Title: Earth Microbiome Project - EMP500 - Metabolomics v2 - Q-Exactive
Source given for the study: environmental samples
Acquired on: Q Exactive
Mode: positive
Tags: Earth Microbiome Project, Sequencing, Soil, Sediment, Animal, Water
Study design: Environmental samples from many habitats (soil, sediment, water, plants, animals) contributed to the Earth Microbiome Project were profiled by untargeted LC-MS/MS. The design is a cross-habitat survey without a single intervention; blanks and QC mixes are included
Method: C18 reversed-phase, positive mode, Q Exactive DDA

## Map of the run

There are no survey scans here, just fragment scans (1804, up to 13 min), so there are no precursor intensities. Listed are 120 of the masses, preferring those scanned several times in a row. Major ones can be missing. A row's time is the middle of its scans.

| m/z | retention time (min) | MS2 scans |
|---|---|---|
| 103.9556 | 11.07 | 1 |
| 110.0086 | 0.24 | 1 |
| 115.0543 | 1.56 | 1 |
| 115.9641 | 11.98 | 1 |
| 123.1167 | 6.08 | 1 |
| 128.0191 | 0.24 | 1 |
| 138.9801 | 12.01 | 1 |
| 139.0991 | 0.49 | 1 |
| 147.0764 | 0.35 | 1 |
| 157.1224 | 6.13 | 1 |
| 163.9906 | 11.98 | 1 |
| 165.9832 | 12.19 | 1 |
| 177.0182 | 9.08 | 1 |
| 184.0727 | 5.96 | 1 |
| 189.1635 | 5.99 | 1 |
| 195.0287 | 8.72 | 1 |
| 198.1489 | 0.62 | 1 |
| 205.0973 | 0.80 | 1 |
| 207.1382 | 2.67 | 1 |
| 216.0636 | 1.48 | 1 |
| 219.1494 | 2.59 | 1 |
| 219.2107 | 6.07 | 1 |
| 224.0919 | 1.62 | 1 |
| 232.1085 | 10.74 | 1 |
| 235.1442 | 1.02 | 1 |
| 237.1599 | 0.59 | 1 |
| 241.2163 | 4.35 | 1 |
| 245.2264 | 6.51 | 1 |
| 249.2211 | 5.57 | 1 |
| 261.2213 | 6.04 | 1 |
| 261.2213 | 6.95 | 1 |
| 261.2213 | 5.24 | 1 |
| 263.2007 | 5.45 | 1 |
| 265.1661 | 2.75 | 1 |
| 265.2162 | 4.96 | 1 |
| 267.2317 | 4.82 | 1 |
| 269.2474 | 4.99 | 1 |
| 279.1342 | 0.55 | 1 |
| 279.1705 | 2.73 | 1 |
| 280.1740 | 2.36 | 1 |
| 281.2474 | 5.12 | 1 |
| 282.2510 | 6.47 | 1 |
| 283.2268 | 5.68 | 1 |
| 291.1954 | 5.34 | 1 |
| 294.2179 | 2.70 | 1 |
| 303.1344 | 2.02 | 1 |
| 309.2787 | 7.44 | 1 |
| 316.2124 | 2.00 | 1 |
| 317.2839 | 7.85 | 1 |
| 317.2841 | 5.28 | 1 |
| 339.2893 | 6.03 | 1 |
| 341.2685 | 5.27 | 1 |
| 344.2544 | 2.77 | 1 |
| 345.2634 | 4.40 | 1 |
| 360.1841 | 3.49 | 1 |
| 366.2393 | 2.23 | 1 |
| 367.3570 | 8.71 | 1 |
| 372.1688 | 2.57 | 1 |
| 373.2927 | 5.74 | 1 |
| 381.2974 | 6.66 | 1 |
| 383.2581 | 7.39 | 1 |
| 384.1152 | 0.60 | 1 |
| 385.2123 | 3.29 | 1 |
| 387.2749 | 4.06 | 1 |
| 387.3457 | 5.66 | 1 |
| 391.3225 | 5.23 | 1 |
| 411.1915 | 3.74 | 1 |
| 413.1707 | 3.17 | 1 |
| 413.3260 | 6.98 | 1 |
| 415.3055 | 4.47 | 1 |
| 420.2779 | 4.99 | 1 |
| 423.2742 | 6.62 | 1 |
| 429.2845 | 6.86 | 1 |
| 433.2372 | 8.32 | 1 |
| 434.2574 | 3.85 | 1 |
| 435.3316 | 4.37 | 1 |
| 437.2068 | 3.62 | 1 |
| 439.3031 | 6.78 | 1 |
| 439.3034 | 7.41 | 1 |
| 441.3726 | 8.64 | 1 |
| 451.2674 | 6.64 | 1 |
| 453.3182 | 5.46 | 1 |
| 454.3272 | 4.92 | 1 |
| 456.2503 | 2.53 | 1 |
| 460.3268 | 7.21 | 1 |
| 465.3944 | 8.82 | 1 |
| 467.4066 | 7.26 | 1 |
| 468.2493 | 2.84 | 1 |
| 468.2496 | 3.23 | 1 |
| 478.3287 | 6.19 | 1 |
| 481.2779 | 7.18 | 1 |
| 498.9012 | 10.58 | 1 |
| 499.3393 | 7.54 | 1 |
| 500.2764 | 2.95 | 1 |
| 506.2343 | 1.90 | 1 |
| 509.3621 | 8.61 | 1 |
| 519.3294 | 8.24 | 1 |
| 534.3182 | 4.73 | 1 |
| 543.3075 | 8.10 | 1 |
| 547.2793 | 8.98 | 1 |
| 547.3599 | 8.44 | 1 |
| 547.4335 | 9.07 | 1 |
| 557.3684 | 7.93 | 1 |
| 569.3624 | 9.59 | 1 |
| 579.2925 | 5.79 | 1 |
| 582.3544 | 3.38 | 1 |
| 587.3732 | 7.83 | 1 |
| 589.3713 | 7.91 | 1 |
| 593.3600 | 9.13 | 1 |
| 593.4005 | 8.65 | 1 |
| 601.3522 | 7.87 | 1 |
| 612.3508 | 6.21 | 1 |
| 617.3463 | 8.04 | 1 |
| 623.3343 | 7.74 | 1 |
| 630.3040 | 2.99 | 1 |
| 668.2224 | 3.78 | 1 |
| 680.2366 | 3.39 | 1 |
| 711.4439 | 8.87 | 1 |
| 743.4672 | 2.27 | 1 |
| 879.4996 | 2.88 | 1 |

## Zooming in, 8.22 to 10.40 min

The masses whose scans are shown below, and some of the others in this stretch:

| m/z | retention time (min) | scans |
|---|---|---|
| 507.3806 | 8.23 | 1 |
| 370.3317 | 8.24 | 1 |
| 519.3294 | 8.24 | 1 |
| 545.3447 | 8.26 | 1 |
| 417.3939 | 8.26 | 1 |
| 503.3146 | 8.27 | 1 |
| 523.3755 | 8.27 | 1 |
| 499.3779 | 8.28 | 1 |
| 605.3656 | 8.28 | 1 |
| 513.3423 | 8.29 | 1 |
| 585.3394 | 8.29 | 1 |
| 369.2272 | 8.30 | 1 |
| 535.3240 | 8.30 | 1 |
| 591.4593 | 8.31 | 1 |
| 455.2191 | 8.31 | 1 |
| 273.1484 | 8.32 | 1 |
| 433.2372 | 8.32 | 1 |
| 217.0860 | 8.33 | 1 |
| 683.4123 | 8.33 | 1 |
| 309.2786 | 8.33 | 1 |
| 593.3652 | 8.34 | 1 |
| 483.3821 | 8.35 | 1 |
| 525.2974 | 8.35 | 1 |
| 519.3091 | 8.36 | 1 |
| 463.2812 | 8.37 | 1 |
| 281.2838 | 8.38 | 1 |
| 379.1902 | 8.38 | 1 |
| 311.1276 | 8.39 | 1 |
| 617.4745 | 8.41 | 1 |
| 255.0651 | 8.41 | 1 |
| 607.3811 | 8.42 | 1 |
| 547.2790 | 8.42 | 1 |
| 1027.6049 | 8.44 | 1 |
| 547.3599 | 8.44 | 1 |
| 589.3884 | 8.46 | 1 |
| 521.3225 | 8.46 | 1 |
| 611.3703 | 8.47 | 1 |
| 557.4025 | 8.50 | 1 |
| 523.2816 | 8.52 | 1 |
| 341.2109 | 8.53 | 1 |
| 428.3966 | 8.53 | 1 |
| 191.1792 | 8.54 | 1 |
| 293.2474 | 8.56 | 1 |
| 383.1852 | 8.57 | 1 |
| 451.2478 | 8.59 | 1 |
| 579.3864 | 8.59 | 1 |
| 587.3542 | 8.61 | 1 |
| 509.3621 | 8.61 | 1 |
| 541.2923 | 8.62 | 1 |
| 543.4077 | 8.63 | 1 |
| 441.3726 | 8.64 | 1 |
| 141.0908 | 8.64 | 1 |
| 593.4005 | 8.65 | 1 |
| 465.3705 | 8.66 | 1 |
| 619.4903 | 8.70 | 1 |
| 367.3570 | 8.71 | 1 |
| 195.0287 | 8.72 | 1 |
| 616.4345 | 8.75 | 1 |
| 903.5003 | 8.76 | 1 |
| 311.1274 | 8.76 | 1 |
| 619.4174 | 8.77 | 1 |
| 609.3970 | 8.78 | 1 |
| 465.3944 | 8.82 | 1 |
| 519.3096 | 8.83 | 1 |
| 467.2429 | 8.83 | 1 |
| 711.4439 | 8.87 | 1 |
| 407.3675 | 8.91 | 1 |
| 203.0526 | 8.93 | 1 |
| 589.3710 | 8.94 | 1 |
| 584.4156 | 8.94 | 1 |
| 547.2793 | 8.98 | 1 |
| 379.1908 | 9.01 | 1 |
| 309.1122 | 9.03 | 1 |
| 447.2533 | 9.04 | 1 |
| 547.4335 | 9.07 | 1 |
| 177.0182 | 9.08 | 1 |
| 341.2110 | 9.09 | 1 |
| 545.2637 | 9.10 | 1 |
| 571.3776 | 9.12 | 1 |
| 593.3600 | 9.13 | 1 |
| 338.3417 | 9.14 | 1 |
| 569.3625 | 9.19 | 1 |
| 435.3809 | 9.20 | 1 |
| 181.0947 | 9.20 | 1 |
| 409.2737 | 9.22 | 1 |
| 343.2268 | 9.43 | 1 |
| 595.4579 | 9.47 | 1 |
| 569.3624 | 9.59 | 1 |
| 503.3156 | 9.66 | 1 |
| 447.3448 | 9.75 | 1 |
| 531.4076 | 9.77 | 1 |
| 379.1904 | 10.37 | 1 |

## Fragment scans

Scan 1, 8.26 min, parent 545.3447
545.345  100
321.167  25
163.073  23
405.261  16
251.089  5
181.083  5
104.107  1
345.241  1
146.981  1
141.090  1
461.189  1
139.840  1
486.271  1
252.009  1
C30H50NaO7+; most likely C30H50O7 as [M+Na]+. No structure assigned.
Structure candidates for C30H50O7 [M+Na]+, most likely first: nahuoic acid A, CC(=CC1C(C(C)=CCC(O)CC(O)C(C)C(O)C(C)C)C(C)=CC2(C)C(O)CC(O)C(C)C12)C(=O)O 7%; CCC(OC)C(C)C1OC1C(O)C(C)C=CC=C(C)C1OC(=O)CC(O)CCC(C)(O)C(C)C=CC1C 4%; CCC(=O)CCCC1OC(=O)C=CC=CCC(O)CC(O)C(C)(O)C(O)C(C)CC(C)=CC(C)CC1C (in silico) 3%; something else 86%
Peaks: 545.345 C30H50NaO7+ precursor; 405.261 C22H38NaO5+; 321.167 C16H26NaO5+; 251.089 C11H16NaO5+; 181.083 C8H14NaO3+; 163.073 C8H12NaO2+

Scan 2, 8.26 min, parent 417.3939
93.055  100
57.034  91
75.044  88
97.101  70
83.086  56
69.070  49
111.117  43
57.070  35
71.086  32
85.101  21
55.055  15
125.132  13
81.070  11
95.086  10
C25H53O4+; most likely C25H52O4 as [M+H]+. No structure assigned.
Structure candidates for C25H52O4 [M+H]+, most likely first: 3-[(2R)-2-hydroxydocosoxy]propane-1,2-diol, CCCCCCCCCCCCCCCCCCCCC(O)COCC(O)CO 20%; something else 80%
Peaks: 125.132 C9H17+; 111.117 C8H15+; 97.101 C7H13+; 95.086 C7H11+; 93.055 C3H9O3+; 85.101 C6H13+; 83.086 C6H11+; 81.070 C6H9+; 75.044 C3H7O2+; 71.086 C5H11+; 69.070 C5H9+; 57.070 C4H9+; 57.034 C3H5O+; 55.055 C4H7+

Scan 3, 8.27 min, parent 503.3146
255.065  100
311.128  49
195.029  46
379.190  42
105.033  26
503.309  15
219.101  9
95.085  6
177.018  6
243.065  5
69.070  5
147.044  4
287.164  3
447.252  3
Tentative composition C33H43O4+.
Peaks: 379.190 C24H27O4+; 311.128 C19H19O4+; 255.065 C15H11O4+; 243.065 C14H11O4+; 219.101 C13H15O3+; 177.018 C9H5O4+; 147.044 C9H7O2+; 105.033 C7H5O+; 95.085 C7H11+; 69.070 C5H9+

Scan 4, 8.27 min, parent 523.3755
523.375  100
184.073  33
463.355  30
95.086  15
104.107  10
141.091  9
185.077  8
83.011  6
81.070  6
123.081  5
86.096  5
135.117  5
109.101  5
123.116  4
Mass differences fit C2H4O2 to 463.355. By mass alone: 141.091 C8H13O2+, 123.116 C9H15+, 123.081 C8H11O+, 109.101 C8H13+, 104.107 C5H14NO+, 95.086 C7H11+, 86.096 C5H12N+, 81.070 C6H9+. Possible markers: 104.107 (choline). Formula: undetermined. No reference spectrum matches.

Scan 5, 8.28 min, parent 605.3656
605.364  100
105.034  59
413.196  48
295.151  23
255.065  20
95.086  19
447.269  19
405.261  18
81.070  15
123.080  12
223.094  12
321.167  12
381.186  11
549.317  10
C32H54NaO9+; most likely C32H54O9 as [M+Na]+. No structure assigned. This ion alone may not settle the call.
Peaks: 605.364 C32H54NaO9+ precursor; 405.261 C22H38NaO5+; 321.167 C16H26NaO5+; 295.151 C14H24NaO5+; 255.065 C15H11O4+; 223.094 C10H16NaO4+; 123.080 C8H11O+; 105.034 C7H5O+; 95.086 C7H11+; 81.070 C6H9+

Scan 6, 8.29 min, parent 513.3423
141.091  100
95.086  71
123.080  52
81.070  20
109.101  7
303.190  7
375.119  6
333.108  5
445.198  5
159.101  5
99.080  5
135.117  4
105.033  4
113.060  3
Tentative composition C28H49O8+.
Peaks: 159.101 C8H15O3+; 141.091 C8H13O2+; 123.080 C8H11O+; 109.101 C8H13+; 105.033 C7H5O+; 99.080 C6H11O+; 95.086 C7H11+; 81.070 C6H9+

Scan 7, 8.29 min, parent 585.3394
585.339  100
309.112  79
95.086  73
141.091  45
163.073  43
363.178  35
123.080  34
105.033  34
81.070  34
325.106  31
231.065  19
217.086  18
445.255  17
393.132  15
Tentative composition C32H50NaO8+.
Peaks: 585.339 C32H50NaO8+ precursor; 445.255 C24H38NaO6+; 363.178 C18H28NaO6+; 325.106 C17H18NaO5+; 309.112 C19H17O4+; 231.065 C13H11O4+; 217.086 C13H13O3+; 163.073 C8H12NaO2+; 141.091 C8H13O2+; 123.080 C8H11O+; 105.033 C7H5O+; 95.086 C7H11+; 81.070 C6H9+

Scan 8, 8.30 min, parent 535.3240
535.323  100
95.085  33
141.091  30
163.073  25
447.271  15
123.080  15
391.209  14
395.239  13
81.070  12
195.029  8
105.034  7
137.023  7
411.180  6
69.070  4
Tentative composition C28H48NaO8+. This ion alone may not settle the call.
Peaks: 535.323 C28H48NaO8+ precursor; 447.271 C24H40NaO6+ (loss of C4H8O2); 391.209 C20H32NaO6+; 195.029 C9H7O5+; 163.073 C8H12NaO2+; 141.091 C8H13O2+; 137.023 C7H5O3+; 123.080 C8H11O+; 105.034 C7H5O+; 95.085 C7H11+; 81.070 C6H9+; 69.070 C5H9+

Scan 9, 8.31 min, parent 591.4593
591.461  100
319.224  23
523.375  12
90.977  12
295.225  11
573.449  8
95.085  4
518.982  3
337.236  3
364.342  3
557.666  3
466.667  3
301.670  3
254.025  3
Tentative composition C36H63O6+. This scan alone may not settle the call.

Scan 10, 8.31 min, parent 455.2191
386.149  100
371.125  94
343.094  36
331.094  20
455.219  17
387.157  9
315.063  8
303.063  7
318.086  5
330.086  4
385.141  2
C28H32NaO4+; most likely C28H32O4 as [M+Na]+. No structure assigned.
Structure candidates for C28H32O4 [M+Na]+, most likely first: CC(C)=CCC1(CC=C(C)C)C(O)=C(C(=O)c2ccccc2)C(=O)C2=C1OC(C)(C)C=C2 46%; CC(C)=CCOc1cccc2c(=O)c3c(OCC=C(C)C)c(CC=C(C)C)ccc3oc12 3%; something else 51%
Peaks: 455.219 C28H32NaO4+ precursor; 387.157 C23H24NaO4+ (loss of C5H8); 386.149 C23H23NaO4+•; 371.125 C22H20NaO4+ (loss of C6H12); 343.094 C20H16NaO4+; 331.094 C19H16NaO4+; 315.063 C18H12NaO4+; 303.063 C17H12NaO4+

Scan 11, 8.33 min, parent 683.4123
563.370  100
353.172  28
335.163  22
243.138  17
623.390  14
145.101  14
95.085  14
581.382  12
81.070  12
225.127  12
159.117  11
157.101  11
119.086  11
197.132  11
Mass differences fit C2H4O2 to 623.390. By mass alone: 159.117 C12H15+, 157.101 C12H13+, 145.101 C11H13+, 119.086 C9H11+, 95.085 C7H11+, 81.070 C6H9+. Formula candidates: C33H64O12P+, score 0.34; C38H60NaO9+, score 0.11. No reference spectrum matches.

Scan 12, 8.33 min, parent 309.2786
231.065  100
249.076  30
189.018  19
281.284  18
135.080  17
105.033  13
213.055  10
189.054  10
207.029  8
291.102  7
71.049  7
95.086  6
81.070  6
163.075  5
The ion is C20H37O2+. This scan alone may not settle the call. Much of the strong signal is not assigned to this ion.

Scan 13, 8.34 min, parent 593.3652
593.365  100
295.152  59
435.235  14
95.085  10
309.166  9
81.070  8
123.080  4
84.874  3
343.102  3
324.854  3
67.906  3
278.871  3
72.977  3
Tentative composition C31H54NaO9+.
Peaks: 593.365 C31H54NaO9+ precursor; 435.235 C22H36NaO7+; 309.166 C15H26NaO5+; 295.152 C14H24NaO5+; 123.080 C8H11O+; 95.085 C7H11+; 81.070 C6H9+

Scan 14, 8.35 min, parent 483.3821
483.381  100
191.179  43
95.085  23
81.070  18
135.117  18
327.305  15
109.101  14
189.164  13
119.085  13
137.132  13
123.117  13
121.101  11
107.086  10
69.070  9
The ion is C32H51O3+. Class: Prenol lipids.
Peaks: 483.381 C32H51O3+ precursor; 327.305 C24H39+; 191.179 C14H23+; 189.164 C14H21+; 137.132 C10H17+; 123.117 C9H15+; 119.085 C9H11+; 109.101 C8H13+; 107.086 C8H11+; 95.085 C7H11+; 81.070 C6H9+; 69.070 C5H9+

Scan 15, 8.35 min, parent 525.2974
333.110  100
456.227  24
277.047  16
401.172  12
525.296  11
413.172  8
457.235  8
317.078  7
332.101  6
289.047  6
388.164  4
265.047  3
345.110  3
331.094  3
C33H42NaO4+; most likely C33H42O4 as [M+Na]+. No structure assigned.
Peaks: 525.296 C33H42NaO4+ precursor; 457.235 C28H34NaO4+ (loss of C5H8); 456.227 C28H33NaO4+•; 413.172 C25H26NaO4+; 401.172 C24H26NaO4+; 333.110 C19H18NaO4+; 317.078 C18H14NaO4+; 289.047 C16H10NaO4+; 277.047 C15H10NaO4+

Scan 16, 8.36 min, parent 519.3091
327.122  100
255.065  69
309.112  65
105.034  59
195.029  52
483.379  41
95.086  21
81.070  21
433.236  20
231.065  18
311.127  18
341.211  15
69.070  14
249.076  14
By mass alone: 95.086 C7H11+, 81.070 C6H9+, 69.070 C5H9+. Formula candidates: C33H43O5+, score 0.11. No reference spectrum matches.

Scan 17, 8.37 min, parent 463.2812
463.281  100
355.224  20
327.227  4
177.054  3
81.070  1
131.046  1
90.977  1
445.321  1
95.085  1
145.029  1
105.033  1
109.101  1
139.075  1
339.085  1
Tentative composition C28H40NaO4+.
Structure candidates for C28H40O4 [M+Na]+, most likely first: Jiangxienone, CC(C)C(C)C=CC(C)C1CCC2C(=CC(=O)OC3(C)CCC=CC3=O)C(=O)CCC21C 25%; CCCCCC=CCC1OC1C=CC(CC=CCCCC(=O)OC)OCc1ccccc1 4%; something else 71%
Peaks: 463.281 C28H40NaO4+ precursor; 355.224 C21H32NaO3+; 177.054 C10H9O3+; 145.029 C9H5O2+; 139.075 C8H11O2+; 131.046 C7H8NaO+; 109.101 C8H13+; 105.033 C7H5O+; 95.085 C7H11+; 81.070 C6H9+

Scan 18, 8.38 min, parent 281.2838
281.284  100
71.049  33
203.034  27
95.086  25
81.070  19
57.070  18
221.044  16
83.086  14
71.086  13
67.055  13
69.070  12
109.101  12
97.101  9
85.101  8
The ion is C19H37O+.
Peaks: 281.284 C19H37O+ precursor; 109.101 C8H13+; 97.101 C7H13+; 95.086 C7H11+; 85.101 C6H13+; 83.086 C6H11+; 81.070 C6H9+; 71.086 C5H11+; 71.049 C4H7O+; 69.070 C5H9+; 67.055 C5H7+; 57.070 C4H9+

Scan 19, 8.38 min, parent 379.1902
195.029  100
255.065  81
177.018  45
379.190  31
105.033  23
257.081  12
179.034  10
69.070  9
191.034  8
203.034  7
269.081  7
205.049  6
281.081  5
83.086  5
Tentative composition C24H27O4+.
Peaks: 379.190 C24H27O4+ precursor; 281.081 C17H13O4+ (loss of C7H14); 269.081 C16H13O4+; 257.081 C15H13O4+; 255.065 C15H11O4+; 205.049 C11H9O4+; 203.034 C11H7O4+; 191.034 C10H7O4+; 179.034 C9H7O4+; 177.018 C9H5O4+; 105.033 C7H5O+; 83.086 C6H11+; 69.070 C5H9+

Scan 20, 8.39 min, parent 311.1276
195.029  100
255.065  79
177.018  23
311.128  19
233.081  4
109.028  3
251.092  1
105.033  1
The ion is C19H19O4+. May be an in-source fragment.
Peaks: 311.128 C19H19O4+ precursor; 255.065 C15H11O4+ (loss of C4H8); 233.081 C13H13O4+ (loss of C6H6); 177.018 C9H5O4+

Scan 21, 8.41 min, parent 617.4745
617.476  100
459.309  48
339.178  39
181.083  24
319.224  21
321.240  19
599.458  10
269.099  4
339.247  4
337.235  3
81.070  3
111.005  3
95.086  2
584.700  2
By mass alone: 81.070 C6H9+. Formula candidates: C36H66NaO6+, score 0.13. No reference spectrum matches.

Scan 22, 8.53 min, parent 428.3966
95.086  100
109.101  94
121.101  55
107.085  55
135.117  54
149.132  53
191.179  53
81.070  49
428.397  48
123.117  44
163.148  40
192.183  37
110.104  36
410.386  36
Mass differences fit H2O to 410.386. By mass alone: 163.148 C12H19+, 149.132 C11H17+, 123.117 C9H15+, 109.101 C8H13+, 107.085 C8H11+, 95.086 C7H11+, 81.070 C6H9+. Formula: undetermined. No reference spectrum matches.

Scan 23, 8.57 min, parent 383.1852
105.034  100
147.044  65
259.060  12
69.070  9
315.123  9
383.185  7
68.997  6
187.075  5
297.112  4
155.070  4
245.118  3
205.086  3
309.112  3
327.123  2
The ion is C23H27O5+.
Peaks: 383.185 C23H27O5+ precursor; 315.123 C18H19O5+ (loss of C5H8); 259.060 C14H11O5+; 187.075 C12H11O2+; 147.044 C9H7O2+; 105.034 C7H5O+; 69.070 C5H9+; 68.997 C3HO2+

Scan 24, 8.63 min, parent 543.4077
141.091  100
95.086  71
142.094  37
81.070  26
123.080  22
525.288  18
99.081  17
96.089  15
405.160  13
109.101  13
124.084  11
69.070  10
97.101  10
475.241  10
By mass alone: 141.091 C8H13O2+, 123.080 C8H11O+, 109.101 C8H13+, 99.081 C6H11O+, 97.101 C7H13+, 95.086 C7H11+, 81.070 C6H9+, 69.070 C5H9+. Formula: undetermined. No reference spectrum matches.

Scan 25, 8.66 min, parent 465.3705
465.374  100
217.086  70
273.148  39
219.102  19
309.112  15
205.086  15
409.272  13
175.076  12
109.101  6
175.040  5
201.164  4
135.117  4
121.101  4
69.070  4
By mass alone: 109.101 C8H13+, 69.070 C5H9+. Formula: undetermined. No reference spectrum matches.

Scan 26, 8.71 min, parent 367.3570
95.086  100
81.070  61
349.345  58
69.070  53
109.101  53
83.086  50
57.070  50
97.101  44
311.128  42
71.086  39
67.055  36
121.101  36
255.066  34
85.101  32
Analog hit: FA 22:1 | [M+H]+ | delta +28.0313 | +C2H4. (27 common, 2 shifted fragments) Ion C24H47O2+, neutral C24H46O2. Probably C2H4 more (chain two carbons longer, or two methyls); the site is not known. Treat the relationship as a lead only.
Peaks: 349.345 C24H45O+ (loss of H2O); 109.101 C8H13+; 97.101 C7H13+; 95.086 C7H11+; 85.101 C6H13+; 83.086 C6H11+; 81.070 C6H9+; 71.086 C5H11+; 69.070 C5H9+; 67.055 C5H7+; 57.070 C4H9+

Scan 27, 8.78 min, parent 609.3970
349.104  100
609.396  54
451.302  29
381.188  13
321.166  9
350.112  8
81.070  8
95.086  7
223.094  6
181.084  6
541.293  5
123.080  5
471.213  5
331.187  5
By mass alone: 95.086 C7H11+, 81.070 C6H9+. Formula: undetermined. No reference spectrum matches.

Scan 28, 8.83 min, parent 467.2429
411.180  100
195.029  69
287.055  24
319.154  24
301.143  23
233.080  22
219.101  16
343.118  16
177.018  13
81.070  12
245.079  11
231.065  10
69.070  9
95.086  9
Tentative composition C28H35O6+.
Peaks: 411.180 C24H27O6+ (loss of C4H8); 343.118 C19H19O6+; 319.154 C18H23O5+; 301.143 C18H21O4+; 287.055 C15H11O6+; 233.080 C13H13O4+; 231.065 C13H11O4+; 219.101 C13H15O3+; 195.029 C9H7O5+; 177.018 C9H5O4+; 95.086 C7H11+; 81.070 C6H9+; 69.070 C5H9+

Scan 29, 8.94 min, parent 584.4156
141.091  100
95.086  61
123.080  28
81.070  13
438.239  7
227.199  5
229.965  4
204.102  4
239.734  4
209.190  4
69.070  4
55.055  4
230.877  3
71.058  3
Tentative composition C32H58NO8+.
Structure candidates for C32H54O8 [M+NH4]+, most likely first: C=C1CC(CC)CC(CC(=O)OCC(CO)(COC(=O)CCCCCCC)COC(=O)CCCCCCC=O)C1 12%; amphidinolide B6, C=C1C=C(C)C(C)CC(O)CC(=O)C(O)C(O)C(C)CC(C)OC(=O)C(C)C(O)CCCCC2OC2CC(C)C1 4%; something else 84%
Peaks: 209.190 C14H25O+; 204.102 C12H14NO2+; 141.091 C8H13O2+; 123.080 C8H11O+; 95.086 C7H11+; 81.070 C6H9+; 69.070 C5H9+

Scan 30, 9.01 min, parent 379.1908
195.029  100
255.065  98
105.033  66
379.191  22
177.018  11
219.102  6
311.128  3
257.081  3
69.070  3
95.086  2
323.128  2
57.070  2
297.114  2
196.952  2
C24H27O4+; most likely C24H26O4 as [M+H]+. No structure assigned.
Peaks: 379.191 C24H27O4+ precursor; 255.065 C15H11O4+; 219.102 C13H15O3+; 177.018 C9H5O4+; 105.033 C7H5O+

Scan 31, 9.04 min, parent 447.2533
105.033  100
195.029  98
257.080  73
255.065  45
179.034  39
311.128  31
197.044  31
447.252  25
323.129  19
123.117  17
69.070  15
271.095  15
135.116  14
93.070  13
By mass alone: 123.117 C9H15+, 93.070 C7H9+, 69.070 C5H9+. Formula: undetermined. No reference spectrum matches.

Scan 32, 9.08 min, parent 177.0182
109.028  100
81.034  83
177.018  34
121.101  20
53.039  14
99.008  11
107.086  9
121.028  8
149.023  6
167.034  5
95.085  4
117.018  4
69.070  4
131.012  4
The ion is C9H5O4+.

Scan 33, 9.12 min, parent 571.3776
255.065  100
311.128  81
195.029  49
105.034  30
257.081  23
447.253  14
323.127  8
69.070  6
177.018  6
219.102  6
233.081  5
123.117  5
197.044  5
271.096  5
The ion is C38H51O4+.
Peaks: 447.253 C29H35O4+; 323.127 C20H19O4+; 311.128 C19H19O4+; 271.096 C16H15O4+; 257.081 C15H13O4+; 255.065 C15H11O4+; 233.081 C13H13O4+; 219.102 C13H15O3+; 177.018 C9H5O4+; 123.117 C9H15+; 105.034 C7H5O+; 69.070 C5H9+

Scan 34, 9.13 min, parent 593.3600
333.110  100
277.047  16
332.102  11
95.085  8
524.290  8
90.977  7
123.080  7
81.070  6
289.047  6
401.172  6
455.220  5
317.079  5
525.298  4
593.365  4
C38H50NaO4+; most likely C38H50O4 as [M+Na]+. No structure assigned.
Structure candidates for C38H50O4 [M+Na]+, most likely first: 13,14-didehydoxyisogarcinol, CC(C)=CCC1CC23CC(CC=C(C)C)C(C)(C)C(CC=C(C)C)(C(=O)C(C(=O)c4ccccc4)=C2OC1(C)C)C3=O 6%; CC(C)=CCCC1(C)C(CC=C(C)C)CC2(CC=C(C)C)C(=O)C(CC=C(C)C)=C(O)C1(C(=O)c1ccccc1)C2=O (in silico) 6%; CC(C)=CCCC1(C)C(CC=C(C)C)CC2(CC=C(C)C)C(=O)C1(CC=C(C)C)C(=O)C(C(=O)c1ccccc1)=C2O 6%; something else 82%
Peaks: 593.365 C38H50NaO4+ precursor; 455.220 C28H32NaO4+; 401.172 C24H26NaO4+; 333.110 C19H18NaO4+; 332.102 C19H17NaO4+•; 317.079 C18H14NaO4+; 289.047 C16H10NaO4+; 277.047 C15H10NaO4+; 123.080 C8H11O+; 95.085 C7H11+; 81.070 C6H9+

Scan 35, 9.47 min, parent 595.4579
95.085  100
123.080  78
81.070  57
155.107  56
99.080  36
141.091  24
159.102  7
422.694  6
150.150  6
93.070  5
Formula candidates: C35H63O7+, score 0.52; C36H59N4O3+, score 0.19. The first would be C35H62O7 as [M+H]+. If C35H63O7+: fragments: 159.102 C8H15O3+, 155.107 C9H15O2+, 141.091 C8H13O2+, 123.080 C8H11O+, 99.080 C6H11O+, 95.085 C7H11+, 93.070 C7H9+, 81.070 C6H9+. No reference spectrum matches.

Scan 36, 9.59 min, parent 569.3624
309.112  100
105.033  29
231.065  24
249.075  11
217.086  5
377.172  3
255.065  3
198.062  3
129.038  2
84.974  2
The ion is C38H49O4+.
Peaks: 309.112 C19H17O4+; 231.065 C13H11O4+; 217.086 C13H13O3+; 105.033 C7H5O+

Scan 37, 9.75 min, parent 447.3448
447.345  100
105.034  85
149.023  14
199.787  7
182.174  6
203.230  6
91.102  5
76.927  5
C26H48NaO4+; most likely C26H48O4 as [M+Na]+. No structure assigned.
Structure candidates for C26H48O4 [M+Na]+, most likely first: DINCH, CC(C)CCCCCCOC(=O)C1CCCCC1C(=O)OCCCCCCC(C)C 29%; something else 71%
Peaks: 447.345 C26H48NaO4+ precursor; 105.034 C7H5O+

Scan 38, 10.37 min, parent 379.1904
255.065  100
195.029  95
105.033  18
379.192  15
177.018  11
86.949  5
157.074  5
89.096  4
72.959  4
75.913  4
Tentative composition C24H27O4+.
Peaks: 379.192 C24H27O4+ precursor; 255.065 C15H11O4+; 177.018 C9H5O4+; 105.033 C7H5O+; 89.096 C5H13O+

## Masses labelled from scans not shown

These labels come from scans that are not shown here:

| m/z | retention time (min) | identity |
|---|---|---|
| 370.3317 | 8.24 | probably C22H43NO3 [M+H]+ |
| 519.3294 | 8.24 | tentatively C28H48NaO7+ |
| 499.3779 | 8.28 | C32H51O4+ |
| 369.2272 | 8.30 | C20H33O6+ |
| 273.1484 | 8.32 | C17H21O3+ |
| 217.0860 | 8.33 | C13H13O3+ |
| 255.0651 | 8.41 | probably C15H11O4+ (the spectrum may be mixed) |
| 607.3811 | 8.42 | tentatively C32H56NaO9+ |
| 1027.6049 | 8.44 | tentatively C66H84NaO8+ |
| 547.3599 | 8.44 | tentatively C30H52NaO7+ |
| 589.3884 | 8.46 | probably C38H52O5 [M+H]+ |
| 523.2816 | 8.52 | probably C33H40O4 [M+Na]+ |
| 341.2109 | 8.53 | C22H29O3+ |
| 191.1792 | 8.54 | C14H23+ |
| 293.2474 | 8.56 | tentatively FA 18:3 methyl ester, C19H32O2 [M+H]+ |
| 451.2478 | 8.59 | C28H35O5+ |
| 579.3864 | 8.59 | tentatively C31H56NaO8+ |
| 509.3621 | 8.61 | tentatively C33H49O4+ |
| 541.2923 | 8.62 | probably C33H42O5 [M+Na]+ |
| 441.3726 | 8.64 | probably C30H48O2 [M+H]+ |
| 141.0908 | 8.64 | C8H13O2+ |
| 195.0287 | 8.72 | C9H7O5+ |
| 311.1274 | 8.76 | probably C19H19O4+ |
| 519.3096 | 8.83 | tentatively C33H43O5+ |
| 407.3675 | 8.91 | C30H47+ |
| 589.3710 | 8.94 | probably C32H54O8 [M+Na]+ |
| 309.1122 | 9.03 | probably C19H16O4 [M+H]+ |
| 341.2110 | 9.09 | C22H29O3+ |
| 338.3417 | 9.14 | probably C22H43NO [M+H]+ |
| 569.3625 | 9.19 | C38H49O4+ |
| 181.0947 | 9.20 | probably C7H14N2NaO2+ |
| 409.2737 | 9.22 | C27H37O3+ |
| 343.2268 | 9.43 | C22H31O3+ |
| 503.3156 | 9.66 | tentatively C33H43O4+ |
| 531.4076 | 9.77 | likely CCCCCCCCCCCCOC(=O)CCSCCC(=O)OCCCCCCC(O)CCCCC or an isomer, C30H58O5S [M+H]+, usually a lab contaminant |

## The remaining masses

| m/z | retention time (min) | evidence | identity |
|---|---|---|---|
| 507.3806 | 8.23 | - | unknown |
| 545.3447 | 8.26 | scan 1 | probably C30H50O7 [M+Na]+ |
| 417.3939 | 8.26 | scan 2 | probably C25H52O4 [M+H]+ |
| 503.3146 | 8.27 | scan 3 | tentatively C33H43O4+ |
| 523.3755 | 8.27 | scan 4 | unknown |
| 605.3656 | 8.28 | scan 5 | probably C32H54O9 [M+Na]+ |
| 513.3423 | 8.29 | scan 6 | tentatively C28H49O8+ |
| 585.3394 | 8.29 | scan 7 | tentatively C32H50NaO8+ |
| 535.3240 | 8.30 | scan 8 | tentatively C28H48NaO8+ |
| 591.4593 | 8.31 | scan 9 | tentatively C36H63O6+ |
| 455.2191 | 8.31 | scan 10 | probably C28H32O4 [M+Na]+ |
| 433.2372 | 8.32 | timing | probably [M+H]+ of the molecule that gives 455.2191 (C28H32O4) |
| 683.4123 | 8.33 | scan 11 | unknown |
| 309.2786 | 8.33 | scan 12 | probably C20H37O2+ (the spectrum may be mixed) |
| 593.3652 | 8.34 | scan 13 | tentatively C31H54NaO9+ |
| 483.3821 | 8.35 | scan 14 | C32H51O3+ |
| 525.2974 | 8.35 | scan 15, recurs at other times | probably C33H42O4 [M+Na]+ (perhaps background, or a peak's tail) |
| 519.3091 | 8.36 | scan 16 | unknown |
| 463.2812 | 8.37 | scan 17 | tentatively C28H40NaO4+ |
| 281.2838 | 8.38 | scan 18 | C19H37O+ |
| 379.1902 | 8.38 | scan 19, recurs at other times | tentatively C24H27O4+ (perhaps background, or a peak's tail) |
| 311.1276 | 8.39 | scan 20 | probably C19H19O4+ |
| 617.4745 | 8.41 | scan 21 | unknown |
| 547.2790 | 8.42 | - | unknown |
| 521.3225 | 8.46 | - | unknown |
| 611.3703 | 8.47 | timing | probably [M+Na]+ of the molecule that gives 589.3884 (C38H52O5) |
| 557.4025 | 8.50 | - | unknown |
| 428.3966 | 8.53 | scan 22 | unknown |
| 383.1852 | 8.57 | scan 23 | C23H27O5+ |
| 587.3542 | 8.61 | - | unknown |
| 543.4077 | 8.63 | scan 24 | unknown |
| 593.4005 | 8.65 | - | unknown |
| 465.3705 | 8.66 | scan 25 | unknown |
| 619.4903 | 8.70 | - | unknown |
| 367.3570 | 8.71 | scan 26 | probably C24H46O2 [M+H]+ |
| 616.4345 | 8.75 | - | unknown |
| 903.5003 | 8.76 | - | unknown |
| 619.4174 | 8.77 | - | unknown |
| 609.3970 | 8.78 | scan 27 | unknown |
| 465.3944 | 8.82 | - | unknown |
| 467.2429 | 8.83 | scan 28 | tentatively C28H35O6+ |
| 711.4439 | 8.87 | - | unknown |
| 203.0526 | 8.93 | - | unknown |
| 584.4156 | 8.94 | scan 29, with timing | probably [M+NH4]+ of the molecule that gives 589.3710 (C32H54O8) |
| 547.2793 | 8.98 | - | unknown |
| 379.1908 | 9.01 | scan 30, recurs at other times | probably C24H26O4 [M+H]+ (perhaps background, or a peak's tail) |
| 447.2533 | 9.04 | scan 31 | unknown |
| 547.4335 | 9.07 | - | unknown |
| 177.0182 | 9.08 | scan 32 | probably C9H5O4+ |
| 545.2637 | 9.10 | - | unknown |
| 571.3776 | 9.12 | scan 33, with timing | probably [M+H]+ of the molecule that gives 593.3600 (C38H50O4) |
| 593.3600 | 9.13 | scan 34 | probably C38H50O4 [M+Na]+ |
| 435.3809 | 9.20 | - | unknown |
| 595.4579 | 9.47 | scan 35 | unknown |
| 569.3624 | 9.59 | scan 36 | C38H49O4+ |
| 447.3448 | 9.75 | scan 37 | probably C26H48O4 [M+Na]+ |
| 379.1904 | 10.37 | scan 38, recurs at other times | tentatively C24H27O4+ (perhaps background, or a peak's tail) |

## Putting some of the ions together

- At 8.31 min, 2 masses probably come from one molecule, C28H32O4: 455.2191 [M+Na]+ and 433.2372 [M+H]+.
- At 8.46 min, 2 masses probably come from one molecule, C38H52O5: 589.3884 [M+H]+ and 611.3703 [M+Na]+.
- At 8.94 min, 2 masses probably come from one molecule, C32H54O8: 589.3710 [M+Na]+ and 584.4156 [M+NH4]+.
- At 9.13 min, 2 masses probably come from one molecule, C38H50O4: 593.3600 [M+Na]+ and 571.3776 [M+H]+.